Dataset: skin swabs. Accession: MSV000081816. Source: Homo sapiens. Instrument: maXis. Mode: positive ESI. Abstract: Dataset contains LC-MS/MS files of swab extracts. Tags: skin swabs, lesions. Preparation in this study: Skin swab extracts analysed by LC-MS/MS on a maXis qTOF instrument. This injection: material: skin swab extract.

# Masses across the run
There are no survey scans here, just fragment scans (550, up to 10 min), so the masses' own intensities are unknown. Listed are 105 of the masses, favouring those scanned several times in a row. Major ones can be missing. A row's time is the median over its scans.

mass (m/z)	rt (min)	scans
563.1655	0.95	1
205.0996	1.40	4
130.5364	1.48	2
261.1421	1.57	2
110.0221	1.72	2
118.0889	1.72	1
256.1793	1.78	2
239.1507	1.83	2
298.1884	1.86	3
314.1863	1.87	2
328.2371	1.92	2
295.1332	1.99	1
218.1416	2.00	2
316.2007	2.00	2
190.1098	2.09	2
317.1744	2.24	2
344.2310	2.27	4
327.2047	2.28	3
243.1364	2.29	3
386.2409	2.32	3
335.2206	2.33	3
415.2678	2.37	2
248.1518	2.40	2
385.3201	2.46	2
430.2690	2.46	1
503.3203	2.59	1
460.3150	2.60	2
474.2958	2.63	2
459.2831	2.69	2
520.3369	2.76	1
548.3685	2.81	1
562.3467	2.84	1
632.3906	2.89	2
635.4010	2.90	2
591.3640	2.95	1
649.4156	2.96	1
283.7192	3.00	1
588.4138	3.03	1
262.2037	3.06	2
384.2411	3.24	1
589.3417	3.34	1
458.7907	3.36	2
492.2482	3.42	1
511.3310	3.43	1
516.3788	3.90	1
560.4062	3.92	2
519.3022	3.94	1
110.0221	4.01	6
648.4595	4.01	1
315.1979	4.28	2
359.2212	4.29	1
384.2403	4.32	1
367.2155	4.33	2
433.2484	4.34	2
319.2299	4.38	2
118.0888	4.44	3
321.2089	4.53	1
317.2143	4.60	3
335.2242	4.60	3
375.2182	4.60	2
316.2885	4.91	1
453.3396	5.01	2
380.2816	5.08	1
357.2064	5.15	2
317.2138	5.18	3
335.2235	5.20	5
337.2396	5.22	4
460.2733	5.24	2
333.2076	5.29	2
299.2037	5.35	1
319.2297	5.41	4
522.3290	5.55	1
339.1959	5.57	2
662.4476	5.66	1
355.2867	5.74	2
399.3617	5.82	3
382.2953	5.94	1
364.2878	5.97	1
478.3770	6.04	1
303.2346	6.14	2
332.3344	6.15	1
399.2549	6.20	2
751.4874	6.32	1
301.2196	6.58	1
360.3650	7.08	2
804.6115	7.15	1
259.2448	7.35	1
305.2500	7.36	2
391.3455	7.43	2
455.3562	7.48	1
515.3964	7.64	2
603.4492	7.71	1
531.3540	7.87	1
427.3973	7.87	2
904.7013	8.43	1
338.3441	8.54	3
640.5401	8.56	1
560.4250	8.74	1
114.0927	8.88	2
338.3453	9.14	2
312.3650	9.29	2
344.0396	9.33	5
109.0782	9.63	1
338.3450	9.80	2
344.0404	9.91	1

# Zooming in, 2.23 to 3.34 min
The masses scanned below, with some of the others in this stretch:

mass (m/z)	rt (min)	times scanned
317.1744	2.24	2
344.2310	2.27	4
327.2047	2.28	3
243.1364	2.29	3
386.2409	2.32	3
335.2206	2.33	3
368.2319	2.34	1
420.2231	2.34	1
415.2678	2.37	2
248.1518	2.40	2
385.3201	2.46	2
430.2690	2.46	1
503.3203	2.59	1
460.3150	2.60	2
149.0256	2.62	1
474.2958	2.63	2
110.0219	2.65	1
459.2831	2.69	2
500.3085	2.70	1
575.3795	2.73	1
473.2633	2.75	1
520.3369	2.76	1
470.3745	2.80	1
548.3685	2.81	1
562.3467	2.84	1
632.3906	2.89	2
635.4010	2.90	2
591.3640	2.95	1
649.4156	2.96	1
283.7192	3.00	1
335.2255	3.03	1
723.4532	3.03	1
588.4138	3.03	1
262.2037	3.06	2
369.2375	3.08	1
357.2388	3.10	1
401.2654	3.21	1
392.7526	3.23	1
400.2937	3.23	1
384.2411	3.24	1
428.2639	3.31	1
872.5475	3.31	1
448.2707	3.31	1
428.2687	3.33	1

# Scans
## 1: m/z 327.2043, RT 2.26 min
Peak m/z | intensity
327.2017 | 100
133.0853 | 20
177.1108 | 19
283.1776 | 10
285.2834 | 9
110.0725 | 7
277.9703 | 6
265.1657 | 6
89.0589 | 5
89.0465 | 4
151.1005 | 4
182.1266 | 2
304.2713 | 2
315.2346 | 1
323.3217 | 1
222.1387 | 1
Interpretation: Likely heptaethylene glycol, OCCOCCOCCOCCOCCOCCOCCO (C14H30O8, [M+H]+). (p = 0.84).
Chance of each structure for C14H30O8 [M+H]+: heptaethylene glycol, OCCOCCOCCOCCOCCOCCOCCO 0.84 | none of these 0.16
Peaks: 89.0589 C4H9O2+ | 133.0853 C6H13O3+ | 177.1108 C8H17O4+ | 265.1657 C12H25O6+ | 283.1776 C12H27O7+ | 327.2017 C14H31O8+ precursor

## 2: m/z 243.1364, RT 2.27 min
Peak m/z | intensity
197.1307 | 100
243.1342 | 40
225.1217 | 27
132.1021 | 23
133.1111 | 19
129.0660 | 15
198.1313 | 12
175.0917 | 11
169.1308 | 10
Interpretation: The ion is C11H19N2O4+. A better scan would help confirm this.

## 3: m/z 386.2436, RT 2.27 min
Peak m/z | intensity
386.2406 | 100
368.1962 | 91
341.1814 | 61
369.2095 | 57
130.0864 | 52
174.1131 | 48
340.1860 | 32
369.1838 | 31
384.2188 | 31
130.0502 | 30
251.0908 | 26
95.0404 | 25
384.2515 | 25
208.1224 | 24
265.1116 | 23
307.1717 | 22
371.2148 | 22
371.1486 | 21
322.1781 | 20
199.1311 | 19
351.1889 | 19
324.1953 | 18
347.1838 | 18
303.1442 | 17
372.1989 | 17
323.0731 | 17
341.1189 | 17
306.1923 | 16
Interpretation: Best ion formula, uncertain: C20H33N3NaO3+. A better scan would help confirm this.

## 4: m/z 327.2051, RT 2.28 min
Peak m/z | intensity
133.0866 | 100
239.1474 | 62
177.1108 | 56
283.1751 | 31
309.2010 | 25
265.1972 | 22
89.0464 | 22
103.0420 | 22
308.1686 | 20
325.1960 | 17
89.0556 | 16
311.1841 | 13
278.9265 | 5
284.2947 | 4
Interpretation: Likely heptaethylene glycol, OCCOCCOCCOCCOCCOCCOCCO (C14H30O8, [M+H]+). A better scan would help confirm this. (p = 0.83).
Chance of each structure for C14H30O8 [M+H]+: heptaethylene glycol, OCCOCCOCCOCCOCCOCCOCCO 0.83 | none of these 0.17
Peaks: 133.0866 C6H13O3+ | 177.1108 C8H17O4+ | 239.1474 C10H23O6+ | 283.1751 C12H27O7+

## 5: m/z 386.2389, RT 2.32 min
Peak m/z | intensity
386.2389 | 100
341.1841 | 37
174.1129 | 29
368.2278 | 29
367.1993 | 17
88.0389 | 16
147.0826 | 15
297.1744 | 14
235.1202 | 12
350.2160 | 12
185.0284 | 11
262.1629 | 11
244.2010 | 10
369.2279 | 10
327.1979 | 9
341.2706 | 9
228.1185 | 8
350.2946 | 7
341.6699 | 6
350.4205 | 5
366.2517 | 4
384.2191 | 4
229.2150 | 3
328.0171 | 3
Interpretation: Best ion formula, uncertain: C20H33N3NaO3+. A better scan would help confirm this. (p = 0.66).
Peaks: 88.0389 C3H6NO2+ | 174.1129 C8H16NO3+ | 229.2150 C14H29O2+ | 341.1841 C18H26N2NaO3+ | 368.2278 C20H31N3NaO2+ | 386.2389 C20H33N3NaO3+ precursor

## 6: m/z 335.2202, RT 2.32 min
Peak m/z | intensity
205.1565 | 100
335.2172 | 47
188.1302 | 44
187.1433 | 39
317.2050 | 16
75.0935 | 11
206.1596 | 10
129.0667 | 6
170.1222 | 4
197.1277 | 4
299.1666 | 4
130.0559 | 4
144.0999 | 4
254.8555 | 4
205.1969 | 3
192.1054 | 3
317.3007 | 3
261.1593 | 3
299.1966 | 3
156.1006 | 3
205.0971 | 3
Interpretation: [M+H]+ of C15H30N2O6; best candidate, uncertain: CC(C)(CO)C(O)C(=O)NCCCNC(=O)C(O)C(C)(C)CO. (p = 0.67).
Chance of each structure for C15H30N2O6 [M+H]+: CC(C)(CO)C(O)C(=O)NCCCNC(=O)C(O)C(C)(C)CO 0.67 | CC(C)(CO)CC(=O)NCC(O)CNC(=O)C(O)C(C)(C)CO 0.06 | none of these 0.27
Peaks: 129.0667 C5H9N2O2+ | 187.1433 C9H19N2O2+ | 317.2050 C15H29N2O5+ | 335.2172 C15H31N2O6+ precursor

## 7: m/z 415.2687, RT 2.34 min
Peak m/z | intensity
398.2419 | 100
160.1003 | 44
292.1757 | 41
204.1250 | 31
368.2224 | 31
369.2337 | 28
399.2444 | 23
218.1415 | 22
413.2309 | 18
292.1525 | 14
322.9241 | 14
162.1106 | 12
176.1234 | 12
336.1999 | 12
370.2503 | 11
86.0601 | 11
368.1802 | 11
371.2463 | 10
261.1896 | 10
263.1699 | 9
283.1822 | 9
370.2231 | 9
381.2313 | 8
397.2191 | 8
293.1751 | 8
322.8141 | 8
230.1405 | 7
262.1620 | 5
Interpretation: Best ion formula, uncertain: C17H39N2O9+. Another ion of the same compound would help confirm this. (p = 0.75).
Peaks: 86.0601 C4H8NO+ | 162.1106 C7H16NO3+ | 336.1999 C15H30NO7+ | 398.2419 C17H36NO9+

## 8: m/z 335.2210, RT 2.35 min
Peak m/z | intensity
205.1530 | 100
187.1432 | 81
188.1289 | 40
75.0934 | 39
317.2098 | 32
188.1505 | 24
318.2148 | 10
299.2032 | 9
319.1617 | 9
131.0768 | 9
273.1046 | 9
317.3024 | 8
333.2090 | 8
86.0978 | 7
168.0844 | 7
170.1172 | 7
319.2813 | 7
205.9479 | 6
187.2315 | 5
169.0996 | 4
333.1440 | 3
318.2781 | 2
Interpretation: [M+H]+ of C15H30N2O6; best candidate, uncertain: CC(C)(CO)C(O)C(=O)NCCCNC(=O)C(O)C(C)(C)CO. (p = 0.65).
Chance of each structure for C15H30N2O6 [M+H]+: CC(C)(CO)C(O)C(=O)NCCCNC(=O)C(O)C(C)(C)CO 0.65 | CC(C)(CO)CC(=O)NCC(O)CNC(=O)C(O)C(C)(C)CO 0.06 | none of these 0.29
Peaks: 75.0934 C3H11N2+ | 86.0978 C5H12N+ | 169.0996 C13H13+ | 170.1172 C9H16NO2+ | 187.1432 C9H19N2O2+ | 188.1289 C9H18NO3+ | 205.1530 C9H21N2O3+ | 317.2098 C15H29N2O5+

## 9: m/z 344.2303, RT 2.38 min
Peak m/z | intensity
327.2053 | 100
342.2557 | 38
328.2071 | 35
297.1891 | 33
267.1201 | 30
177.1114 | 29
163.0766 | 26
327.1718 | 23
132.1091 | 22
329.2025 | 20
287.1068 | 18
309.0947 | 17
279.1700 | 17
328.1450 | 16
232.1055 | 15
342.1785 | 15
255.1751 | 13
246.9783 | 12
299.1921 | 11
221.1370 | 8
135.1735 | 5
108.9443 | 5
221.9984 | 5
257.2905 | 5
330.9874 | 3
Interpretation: Elutes with scan 1, and the two masses fit one molecule, C14H30O8, as [M+H]+ there and [M+NH4]+ here. From this scan alone: Best ion formula, uncertain: C15H30N5O4+. A better scan would help confirm this. (p = 0.70).
Peaks: 163.0766 C10H11O2+ | 232.1055 C7H14N5O4+ | 297.1891 C14H25N4O3+ | 327.2053 C15H27N4O4+

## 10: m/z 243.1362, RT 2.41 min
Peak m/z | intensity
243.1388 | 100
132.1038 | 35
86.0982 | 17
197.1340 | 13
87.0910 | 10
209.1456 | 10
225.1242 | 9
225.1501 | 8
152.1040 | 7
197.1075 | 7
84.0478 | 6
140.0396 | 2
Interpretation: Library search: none. Formula: undetermined. Mass differences fit H2O to 225.1242. Small ions: 87.0910 C4H11N2+, 86.0982 C5H12N+. Possible markers: 86.0982 (leucine or isoleucine immonium).

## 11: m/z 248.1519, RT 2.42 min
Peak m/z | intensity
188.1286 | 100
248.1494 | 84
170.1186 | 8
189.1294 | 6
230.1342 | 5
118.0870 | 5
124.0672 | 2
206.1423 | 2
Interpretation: Ion C11H22NO5+, likely [M+H]+ of C11H21NO5; structure open. (p = 0.96).
Chance of each structure for C11H21NO5 [M+H]+: 3-[(2,4-dihydroxy-3,3-dimethylbutanoyl)amino]propyl acetate, CC(=O)OCCCNC(=O)C(O)C(C)(C)CO 0.16 | CC(=O)OCC(C)(C)C(O)C(=O)NCCCO (in silico) 0.04 | none of these 0.80
Peaks: 118.0870 C5H12NO2+ | 170.1186 C9H16NO2+ | 188.1286 C9H18NO3+ | 248.1494 C11H22NO5+ precursor

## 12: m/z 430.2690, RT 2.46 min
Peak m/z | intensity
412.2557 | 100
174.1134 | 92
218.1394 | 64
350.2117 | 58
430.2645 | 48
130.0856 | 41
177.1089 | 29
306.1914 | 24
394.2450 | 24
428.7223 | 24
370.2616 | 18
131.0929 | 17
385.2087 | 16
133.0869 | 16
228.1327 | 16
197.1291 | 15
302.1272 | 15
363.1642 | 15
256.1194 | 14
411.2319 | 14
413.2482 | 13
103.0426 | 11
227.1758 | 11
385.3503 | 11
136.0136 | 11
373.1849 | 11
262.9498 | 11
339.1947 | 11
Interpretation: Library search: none. Candidate ion formulas, none certain: C24H36N3O4+, score 0.51. If right, neutral C24H35N3O4, [M+H]+. Assuming C24H36N3O4+: assigned product ions: 412.2557 C24H34N3O3+, 394.2450 C24H32N3O2+, 385.2087 C22H29N2O4+, 350.2117 C23H28NO2+, 339.1947 C22H27O3+, 228.1327 C10H18N3O3+, 227.1758 C12H23N2O2+, 218.1394 C10H20NO4+, 197.1291 C10H17N2O2+, 174.1134 C8H16NO3+, 130.0856 C6H12NO2+. Mass differences fit H2O to 412.2557, 2 H2O to 394.2450, C2H7N to 385.2087.

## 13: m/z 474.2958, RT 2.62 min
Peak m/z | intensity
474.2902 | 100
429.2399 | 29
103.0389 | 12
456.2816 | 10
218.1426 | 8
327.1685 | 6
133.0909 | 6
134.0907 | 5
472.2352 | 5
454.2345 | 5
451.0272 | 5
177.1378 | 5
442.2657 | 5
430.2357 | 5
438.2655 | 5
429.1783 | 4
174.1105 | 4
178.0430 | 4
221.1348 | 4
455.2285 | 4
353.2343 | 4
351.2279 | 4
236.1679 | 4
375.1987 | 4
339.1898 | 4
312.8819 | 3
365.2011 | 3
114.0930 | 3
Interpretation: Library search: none. Candidate ion formulas, none certain: C26H40N3O5+, score 0.49. Mass differences fit H2O to 456.2816, CH4O to 442.2657, C2H7N to 429.2399. Small ions: 114.0930 C6H12NO+.

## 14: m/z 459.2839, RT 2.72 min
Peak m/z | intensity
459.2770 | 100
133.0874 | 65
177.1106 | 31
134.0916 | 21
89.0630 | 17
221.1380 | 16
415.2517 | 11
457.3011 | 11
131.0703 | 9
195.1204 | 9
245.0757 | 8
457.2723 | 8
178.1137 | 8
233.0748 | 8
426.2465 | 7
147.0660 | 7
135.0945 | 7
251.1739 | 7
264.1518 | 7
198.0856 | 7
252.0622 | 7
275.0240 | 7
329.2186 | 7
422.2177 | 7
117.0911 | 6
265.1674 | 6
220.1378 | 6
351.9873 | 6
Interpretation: Likely decaethylene glycol, OCCOCCOCCOCCOCCOCCOCCOCCOCCOCCO (C20H42O11, [M+H]+). (p = 0.83). Likely class: Organooxygen compounds.
Chance of each structure for C20H42O11 [M+H]+: decaethylene glycol, OCCOCCOCCOCCOCCOCCOCCOCCOCCOCCO 0.83 | none of these 0.17
Peaks: 117.0911 C6H13O2+ | 131.0703 C6H11O3+ | 133.0874 C6H13O3+ | 147.0660 C6H11O4+ | 177.1106 C8H17O4+ | 195.1204 C8H19O5+ | 221.1380 C10H21O5+ | 265.1674 C12H25O6+ | 415.2517 C18H39O10+

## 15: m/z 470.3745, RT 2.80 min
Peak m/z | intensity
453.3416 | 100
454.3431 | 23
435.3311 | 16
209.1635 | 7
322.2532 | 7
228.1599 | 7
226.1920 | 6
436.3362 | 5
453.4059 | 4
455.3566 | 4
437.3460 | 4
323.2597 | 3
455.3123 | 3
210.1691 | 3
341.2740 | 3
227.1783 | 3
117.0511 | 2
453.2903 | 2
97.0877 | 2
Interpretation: Ion C24H48N5O4+, likely [M+NH4]+ of C24H44N4O4; structure open. (p = 0.72).
Chance of each structure for C24H44N4O4 [M+NH4]+: O=C1CCCCCNC(=O)CCCCCNC(=O)CCCCCNC(=O)CCCCCN1 0.34 | CC(C)CC1NC(=O)C(CC(C)C)NC(=O)C(CC(C)C)NC(=O)C(CC(C)C)NC1=O 0.06 | none of these 0.60
Peaks: 209.1635 C12H21N2O+ | 226.1920 C12H24N3O+ | 228.1599 C12H22NO3+ | 435.3311 C24H43N4O3+ | 453.3416 C24H45N4O4+

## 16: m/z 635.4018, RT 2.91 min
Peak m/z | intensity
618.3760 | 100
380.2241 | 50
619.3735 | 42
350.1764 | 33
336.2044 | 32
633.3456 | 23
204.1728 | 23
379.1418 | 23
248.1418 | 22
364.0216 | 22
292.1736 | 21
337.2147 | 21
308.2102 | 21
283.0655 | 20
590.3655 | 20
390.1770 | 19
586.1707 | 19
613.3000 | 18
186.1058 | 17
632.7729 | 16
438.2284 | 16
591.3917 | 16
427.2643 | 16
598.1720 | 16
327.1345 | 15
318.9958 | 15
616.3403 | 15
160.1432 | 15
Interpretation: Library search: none. Candidate ion formulas, none certain: C33H55N4O8+, score 0.32; C38H55N2O6+, score 0.09. Mass differences fit NH3 to 618.3760. Small ions: 160.1432 C7H18N3O+.

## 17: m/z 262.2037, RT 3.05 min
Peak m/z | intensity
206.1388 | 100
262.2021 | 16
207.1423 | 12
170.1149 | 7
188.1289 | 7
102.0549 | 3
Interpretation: Ion C13H28NO4+, likely [M+H]+ of C13H27NO4; structure open. (p = 0.78).
Peaks: 188.1289 C9H18NO3+ | 206.1388 C9H20NO4+ | 262.2021 C13H28NO4+ precursor

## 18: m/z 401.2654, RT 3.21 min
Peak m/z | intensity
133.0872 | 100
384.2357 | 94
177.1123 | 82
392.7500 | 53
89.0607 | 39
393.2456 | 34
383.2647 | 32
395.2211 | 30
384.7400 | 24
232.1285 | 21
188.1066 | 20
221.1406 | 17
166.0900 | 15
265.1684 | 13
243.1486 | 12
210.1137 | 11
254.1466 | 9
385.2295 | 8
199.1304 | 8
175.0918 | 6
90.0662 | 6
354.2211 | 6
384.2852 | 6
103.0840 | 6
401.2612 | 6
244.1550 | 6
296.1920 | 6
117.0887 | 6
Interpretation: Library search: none. Candidate ion formulas, none certain: C20H37N2O6+, score 0.33. Mass differences fit NH3 to 384.2357. Small ions: 89.0607 C4H9O2+. Possible markers: 89.0607 (polyethylene glycol unit).

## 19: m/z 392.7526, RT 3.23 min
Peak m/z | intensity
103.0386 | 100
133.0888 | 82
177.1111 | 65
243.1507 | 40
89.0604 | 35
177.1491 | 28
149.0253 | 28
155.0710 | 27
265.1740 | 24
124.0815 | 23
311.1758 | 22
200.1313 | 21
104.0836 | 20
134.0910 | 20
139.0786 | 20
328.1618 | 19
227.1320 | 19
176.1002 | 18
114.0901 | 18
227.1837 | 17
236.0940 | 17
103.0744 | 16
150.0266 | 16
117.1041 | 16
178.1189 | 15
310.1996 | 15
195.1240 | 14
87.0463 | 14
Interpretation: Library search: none. Formula: undetermined. Small ions: 103.0386 C4H7O3+, 89.0604 C4H9O2+. Possible markers: 89.0604 (polyethylene glycol unit).

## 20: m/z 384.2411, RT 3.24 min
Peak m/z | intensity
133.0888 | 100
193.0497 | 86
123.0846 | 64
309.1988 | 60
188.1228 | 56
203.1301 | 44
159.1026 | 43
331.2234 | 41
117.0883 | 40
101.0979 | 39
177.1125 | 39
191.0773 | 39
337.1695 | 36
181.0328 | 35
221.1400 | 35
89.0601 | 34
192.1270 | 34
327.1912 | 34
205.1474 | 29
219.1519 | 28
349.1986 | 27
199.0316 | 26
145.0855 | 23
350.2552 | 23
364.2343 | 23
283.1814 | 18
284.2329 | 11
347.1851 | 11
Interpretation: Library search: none. Formula: undetermined. Mass differences fit HF to 364.2343, H2S to 350.2552. Small ions: 101.0979 C6H13O+, 89.0601 C4H9O2+. Possible markers: 89.0601 (polyethylene glycol unit).

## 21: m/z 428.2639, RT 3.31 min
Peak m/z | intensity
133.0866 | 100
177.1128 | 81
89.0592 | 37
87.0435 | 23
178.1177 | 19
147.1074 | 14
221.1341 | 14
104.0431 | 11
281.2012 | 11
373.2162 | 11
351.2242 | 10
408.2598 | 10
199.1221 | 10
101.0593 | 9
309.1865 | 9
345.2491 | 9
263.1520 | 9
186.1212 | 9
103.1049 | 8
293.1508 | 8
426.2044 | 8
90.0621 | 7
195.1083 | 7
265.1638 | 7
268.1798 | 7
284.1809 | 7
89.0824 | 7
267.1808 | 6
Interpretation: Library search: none. Formula: undetermined. Small ions: 89.0592 C4H9O2+, 87.0435 C4H7O2+. Possible markers: 89.0592 (polyethylene glycol unit).

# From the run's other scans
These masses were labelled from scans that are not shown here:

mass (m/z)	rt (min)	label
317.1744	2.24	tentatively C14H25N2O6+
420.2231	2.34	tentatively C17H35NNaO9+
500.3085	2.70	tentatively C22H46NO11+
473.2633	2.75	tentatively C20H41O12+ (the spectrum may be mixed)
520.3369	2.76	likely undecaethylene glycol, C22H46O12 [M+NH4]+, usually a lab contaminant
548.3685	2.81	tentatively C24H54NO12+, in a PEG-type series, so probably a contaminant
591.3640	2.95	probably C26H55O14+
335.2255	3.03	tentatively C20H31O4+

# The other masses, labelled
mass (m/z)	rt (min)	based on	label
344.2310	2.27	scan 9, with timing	tentatively C15H30N5O4+, though it may just be [M+NH4]+ of the molecule that gives 327.2047 (likely heptaethylene glycol), usually a lab contaminant
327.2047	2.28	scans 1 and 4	likely heptaethylene glycol, C14H30O8 [M+H]+, usually a lab contaminant
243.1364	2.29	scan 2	probably C11H19N2O4+
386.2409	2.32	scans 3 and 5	tentatively C20H33N3NaO3+
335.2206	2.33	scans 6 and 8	tentatively CC(C)(CO)C(O)C(=O)NCCCNC(=O)C(O)C(C)(C)CO, C15H30N2O6 [M+H]+
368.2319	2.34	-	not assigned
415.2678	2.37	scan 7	tentatively C17H39N2O9+
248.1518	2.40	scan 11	probably C11H21NO5 [M+H]+
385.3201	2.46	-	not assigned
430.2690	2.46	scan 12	not assigned
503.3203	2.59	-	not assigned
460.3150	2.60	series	likely a PEG-type polymer or detergent, one of a series with steps of C2H4O
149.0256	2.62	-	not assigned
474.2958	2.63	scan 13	not assigned
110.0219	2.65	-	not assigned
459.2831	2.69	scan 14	likely decaethylene glycol, C20H42O11 [M+H]+, usually a lab contaminant
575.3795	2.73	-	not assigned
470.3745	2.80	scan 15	probably C24H44N4O4 [M+NH4]+
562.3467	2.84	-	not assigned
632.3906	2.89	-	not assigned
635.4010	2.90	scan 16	not assigned
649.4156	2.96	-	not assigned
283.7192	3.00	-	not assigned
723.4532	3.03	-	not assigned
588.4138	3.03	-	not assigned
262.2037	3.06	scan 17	probably C13H27NO4 [M+H]+
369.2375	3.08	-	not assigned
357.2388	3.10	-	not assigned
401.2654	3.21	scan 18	not assigned
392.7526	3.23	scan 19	not assigned
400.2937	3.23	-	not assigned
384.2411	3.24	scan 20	not assigned
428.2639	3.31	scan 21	not assigned
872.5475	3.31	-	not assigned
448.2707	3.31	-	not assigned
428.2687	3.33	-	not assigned